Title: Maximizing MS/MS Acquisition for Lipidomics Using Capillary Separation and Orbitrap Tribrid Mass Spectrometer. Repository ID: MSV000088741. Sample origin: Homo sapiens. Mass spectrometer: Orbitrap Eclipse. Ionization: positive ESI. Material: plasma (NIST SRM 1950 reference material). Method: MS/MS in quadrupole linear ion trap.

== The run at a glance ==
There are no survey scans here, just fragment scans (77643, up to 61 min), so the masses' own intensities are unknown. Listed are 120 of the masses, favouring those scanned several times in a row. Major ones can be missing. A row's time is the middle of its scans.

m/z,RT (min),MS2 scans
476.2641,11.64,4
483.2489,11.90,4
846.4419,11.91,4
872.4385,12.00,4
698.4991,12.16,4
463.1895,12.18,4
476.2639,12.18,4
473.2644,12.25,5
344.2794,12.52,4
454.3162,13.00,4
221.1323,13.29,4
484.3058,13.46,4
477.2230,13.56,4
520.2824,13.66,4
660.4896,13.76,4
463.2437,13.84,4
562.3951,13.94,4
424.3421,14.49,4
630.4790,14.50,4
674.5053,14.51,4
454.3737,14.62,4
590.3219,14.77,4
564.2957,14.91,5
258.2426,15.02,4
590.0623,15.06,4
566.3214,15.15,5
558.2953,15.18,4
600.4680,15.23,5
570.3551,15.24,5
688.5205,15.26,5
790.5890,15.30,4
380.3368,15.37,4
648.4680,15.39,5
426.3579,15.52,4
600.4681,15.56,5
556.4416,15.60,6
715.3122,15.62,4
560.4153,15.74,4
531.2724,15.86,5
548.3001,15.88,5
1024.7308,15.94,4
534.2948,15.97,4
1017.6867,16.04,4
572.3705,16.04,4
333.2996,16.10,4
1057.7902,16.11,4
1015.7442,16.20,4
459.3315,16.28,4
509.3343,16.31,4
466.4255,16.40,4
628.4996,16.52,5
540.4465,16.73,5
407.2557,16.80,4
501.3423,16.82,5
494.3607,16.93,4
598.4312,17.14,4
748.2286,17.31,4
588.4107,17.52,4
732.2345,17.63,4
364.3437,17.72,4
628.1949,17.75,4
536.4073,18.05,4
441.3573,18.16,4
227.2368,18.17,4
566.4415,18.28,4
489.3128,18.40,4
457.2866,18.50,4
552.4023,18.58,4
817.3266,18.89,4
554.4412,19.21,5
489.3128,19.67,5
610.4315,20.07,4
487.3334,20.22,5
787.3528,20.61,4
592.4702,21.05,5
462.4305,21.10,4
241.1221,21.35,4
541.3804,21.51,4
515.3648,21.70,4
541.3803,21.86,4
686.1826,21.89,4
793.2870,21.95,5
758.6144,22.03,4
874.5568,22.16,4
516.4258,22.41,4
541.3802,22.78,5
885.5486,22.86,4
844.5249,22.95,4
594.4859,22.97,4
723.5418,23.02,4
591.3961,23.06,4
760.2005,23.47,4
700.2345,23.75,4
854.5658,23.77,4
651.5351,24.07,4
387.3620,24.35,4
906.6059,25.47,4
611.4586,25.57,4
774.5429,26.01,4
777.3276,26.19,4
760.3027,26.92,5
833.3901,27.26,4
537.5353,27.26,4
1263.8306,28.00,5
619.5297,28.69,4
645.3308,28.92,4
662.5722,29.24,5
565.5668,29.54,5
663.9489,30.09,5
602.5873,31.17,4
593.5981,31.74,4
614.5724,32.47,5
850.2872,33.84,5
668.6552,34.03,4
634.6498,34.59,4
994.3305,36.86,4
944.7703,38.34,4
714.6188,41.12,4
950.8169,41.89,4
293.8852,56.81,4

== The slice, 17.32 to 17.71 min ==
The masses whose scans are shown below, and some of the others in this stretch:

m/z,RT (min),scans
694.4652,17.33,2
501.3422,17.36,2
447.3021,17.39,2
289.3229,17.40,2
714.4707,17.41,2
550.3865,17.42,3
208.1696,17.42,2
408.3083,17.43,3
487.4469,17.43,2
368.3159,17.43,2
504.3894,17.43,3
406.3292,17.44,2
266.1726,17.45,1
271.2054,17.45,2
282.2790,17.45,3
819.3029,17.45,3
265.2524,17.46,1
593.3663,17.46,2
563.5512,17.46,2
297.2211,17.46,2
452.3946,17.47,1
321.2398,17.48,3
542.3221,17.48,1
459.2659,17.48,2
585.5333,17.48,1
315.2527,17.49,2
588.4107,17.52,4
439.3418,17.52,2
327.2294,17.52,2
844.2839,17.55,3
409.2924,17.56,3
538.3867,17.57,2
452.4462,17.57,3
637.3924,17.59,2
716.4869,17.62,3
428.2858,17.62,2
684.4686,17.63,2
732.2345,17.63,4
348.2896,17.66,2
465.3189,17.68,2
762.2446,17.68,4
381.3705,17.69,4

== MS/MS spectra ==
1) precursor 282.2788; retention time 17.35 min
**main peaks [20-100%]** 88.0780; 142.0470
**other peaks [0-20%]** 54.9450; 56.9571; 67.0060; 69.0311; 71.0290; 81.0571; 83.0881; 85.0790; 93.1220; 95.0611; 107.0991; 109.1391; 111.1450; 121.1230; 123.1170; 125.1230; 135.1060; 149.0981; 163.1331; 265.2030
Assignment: Best ion formula, uncertain: C18H36NO+. Some main peaks are unassigned, so the spectrum may be mixed.

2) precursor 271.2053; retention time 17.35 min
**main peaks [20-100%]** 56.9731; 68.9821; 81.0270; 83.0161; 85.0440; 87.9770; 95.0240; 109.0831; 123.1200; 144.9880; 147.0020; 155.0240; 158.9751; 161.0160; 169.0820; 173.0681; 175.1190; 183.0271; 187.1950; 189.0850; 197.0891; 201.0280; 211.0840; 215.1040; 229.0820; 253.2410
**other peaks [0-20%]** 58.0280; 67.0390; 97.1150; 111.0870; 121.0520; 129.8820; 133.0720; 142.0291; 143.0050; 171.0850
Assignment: No formula scored well. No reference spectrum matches.

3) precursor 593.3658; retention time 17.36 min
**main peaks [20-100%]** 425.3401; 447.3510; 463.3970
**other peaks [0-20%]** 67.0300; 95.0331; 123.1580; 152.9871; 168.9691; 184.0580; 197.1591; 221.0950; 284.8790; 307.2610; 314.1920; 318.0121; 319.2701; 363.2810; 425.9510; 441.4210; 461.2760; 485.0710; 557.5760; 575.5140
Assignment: Best ion formula, uncertain: C31H54NaO9+. A better scan would help confirm this.

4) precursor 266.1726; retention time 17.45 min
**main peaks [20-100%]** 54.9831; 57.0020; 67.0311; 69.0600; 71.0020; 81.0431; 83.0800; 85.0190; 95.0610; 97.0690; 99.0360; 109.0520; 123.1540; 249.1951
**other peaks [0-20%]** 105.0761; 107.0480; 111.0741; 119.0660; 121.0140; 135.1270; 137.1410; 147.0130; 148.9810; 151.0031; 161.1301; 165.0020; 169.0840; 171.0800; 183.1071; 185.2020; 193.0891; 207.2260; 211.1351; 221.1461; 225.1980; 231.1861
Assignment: Best ion formula, uncertain: C13H25NNaO3+. Another ion of the same compound would help confirm this. Some main peaks are unassigned, so the spectrum may be mixed.

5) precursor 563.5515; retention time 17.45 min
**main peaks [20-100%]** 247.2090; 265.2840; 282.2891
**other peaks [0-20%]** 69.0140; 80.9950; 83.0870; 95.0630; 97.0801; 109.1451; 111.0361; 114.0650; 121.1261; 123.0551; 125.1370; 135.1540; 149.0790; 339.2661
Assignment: Ion formula C36H71N2O2+; adduct and structure open. A better scan would help confirm this.

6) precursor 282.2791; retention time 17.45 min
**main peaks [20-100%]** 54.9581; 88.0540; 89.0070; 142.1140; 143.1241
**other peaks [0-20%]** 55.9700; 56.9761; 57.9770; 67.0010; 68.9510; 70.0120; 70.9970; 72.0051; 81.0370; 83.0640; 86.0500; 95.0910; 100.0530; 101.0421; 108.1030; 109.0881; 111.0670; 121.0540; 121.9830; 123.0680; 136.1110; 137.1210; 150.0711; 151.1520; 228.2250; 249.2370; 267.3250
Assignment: Best ion formula, uncertain: C18H36NO+. Some main peaks are unassigned, so the spectrum may be mixed.

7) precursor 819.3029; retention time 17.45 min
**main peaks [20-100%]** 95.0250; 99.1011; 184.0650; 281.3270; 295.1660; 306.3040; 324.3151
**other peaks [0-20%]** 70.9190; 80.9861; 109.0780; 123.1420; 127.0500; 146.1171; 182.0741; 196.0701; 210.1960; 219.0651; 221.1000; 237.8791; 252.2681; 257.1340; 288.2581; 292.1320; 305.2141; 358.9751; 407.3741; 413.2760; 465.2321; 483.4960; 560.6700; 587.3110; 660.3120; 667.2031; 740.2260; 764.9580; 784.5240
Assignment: No formula scored well. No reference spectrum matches.

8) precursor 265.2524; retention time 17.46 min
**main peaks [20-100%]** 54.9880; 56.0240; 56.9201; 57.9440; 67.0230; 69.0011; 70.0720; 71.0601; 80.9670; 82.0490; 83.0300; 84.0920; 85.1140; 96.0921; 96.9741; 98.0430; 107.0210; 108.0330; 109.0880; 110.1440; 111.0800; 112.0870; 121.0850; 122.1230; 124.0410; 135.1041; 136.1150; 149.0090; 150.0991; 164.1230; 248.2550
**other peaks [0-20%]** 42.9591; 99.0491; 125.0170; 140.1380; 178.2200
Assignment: Best ion formula, uncertain: C18H33O+. Another ion of the same compound would help confirm this. Some main peaks are unassigned, so the spectrum may be mixed.

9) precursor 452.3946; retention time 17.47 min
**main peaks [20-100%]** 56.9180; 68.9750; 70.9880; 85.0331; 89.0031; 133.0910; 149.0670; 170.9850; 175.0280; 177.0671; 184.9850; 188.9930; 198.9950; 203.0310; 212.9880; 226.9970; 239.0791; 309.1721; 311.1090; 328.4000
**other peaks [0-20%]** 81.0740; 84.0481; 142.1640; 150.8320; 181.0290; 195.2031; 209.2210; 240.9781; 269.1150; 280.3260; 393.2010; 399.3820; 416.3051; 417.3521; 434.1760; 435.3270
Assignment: Ion formula C24H54NO6+; adduct and structure open. A better scan would help confirm this.

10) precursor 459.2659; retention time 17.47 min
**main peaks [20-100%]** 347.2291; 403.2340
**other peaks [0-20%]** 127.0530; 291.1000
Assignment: Likely siloxane background ion. A better scan would help confirm this. Confidence 0.93.

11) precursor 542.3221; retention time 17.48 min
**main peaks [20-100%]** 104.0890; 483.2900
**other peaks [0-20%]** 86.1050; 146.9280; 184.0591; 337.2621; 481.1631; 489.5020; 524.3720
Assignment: Best ion formula, uncertain: C26H50NNaO7P+. Another ion of the same compound would help confirm this.

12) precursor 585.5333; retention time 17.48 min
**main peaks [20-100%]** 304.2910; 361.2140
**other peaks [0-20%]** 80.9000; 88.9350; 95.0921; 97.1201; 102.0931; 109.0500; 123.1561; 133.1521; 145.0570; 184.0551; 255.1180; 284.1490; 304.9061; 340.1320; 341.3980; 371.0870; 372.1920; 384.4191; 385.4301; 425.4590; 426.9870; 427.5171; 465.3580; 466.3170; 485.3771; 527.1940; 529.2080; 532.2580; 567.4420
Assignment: Ion formula C36H70N2NaO2+; adduct and structure open. Another ion of the same compound would help confirm this. Some main peaks are unassigned, so the spectrum may be mixed.

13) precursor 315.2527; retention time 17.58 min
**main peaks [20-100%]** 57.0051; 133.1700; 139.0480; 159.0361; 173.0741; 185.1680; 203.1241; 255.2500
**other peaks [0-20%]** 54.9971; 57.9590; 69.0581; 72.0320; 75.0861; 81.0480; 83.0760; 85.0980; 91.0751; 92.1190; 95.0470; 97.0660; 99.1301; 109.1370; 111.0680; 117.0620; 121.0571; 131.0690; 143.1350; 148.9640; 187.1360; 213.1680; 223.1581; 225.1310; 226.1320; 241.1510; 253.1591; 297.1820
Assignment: Best ion formula, uncertain: C18H35O4+. Some main peaks are unassigned, so the spectrum may be mixed.

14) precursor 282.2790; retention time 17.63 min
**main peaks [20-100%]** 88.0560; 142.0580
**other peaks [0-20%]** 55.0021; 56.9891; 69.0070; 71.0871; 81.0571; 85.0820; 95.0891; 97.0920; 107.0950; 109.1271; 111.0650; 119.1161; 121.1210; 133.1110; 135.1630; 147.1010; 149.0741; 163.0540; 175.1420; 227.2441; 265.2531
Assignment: Best ion formula, uncertain: C18H36NO+. Some main peaks are unassigned, so the spectrum may be mixed.

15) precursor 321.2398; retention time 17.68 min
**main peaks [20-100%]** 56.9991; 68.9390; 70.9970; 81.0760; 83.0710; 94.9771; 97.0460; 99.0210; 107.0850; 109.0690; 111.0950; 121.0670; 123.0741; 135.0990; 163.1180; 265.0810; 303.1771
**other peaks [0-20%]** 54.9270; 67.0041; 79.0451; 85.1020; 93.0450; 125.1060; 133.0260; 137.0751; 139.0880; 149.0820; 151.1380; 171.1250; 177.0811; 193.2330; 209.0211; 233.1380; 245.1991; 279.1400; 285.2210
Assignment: No formula scored well. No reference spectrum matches.

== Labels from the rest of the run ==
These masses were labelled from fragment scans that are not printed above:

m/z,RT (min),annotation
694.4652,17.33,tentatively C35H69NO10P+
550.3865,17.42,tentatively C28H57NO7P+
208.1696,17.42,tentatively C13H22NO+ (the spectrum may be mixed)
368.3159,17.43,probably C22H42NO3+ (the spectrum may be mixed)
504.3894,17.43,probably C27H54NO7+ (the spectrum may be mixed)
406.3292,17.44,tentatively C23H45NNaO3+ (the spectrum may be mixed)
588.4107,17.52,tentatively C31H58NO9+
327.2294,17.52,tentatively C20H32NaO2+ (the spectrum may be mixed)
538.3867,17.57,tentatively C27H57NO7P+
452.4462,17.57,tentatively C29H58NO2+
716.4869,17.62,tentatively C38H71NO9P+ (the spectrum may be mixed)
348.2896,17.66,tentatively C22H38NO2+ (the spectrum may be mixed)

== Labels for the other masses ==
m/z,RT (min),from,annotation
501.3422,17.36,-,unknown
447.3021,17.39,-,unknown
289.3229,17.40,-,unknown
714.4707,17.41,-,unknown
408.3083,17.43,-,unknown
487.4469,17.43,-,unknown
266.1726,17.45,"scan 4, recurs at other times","tentatively C13H25NNaO3+ (the spectrum may be mixed) (perhaps background, or a peak's tail)"
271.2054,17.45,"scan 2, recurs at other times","unknown (perhaps background, or a peak's tail)"
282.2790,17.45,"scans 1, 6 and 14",tentatively C18H36NO+ (the spectrum may be mixed)
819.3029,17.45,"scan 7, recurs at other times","unknown (perhaps background, or a peak's tail)"
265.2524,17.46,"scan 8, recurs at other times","tentatively C18H33O+ (the spectrum may be mixed) (perhaps background, or a peak's tail)"
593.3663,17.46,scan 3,tentatively C31H54NaO9+
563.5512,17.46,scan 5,probably C36H71N2O2+
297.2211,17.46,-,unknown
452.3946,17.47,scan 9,probably C24H54NO6+
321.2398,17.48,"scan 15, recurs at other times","unknown (perhaps background, or a peak's tail)"
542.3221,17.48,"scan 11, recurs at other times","tentatively C26H50NNaO7P+ (perhaps background, or a peak's tail)"
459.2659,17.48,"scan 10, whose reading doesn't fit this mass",unknown
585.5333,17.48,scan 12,probably C36H70N2NaO2+ (the spectrum may be mixed)
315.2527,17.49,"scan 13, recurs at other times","tentatively C18H35O4+ (the spectrum may be mixed) (perhaps background, or a peak's tail)"
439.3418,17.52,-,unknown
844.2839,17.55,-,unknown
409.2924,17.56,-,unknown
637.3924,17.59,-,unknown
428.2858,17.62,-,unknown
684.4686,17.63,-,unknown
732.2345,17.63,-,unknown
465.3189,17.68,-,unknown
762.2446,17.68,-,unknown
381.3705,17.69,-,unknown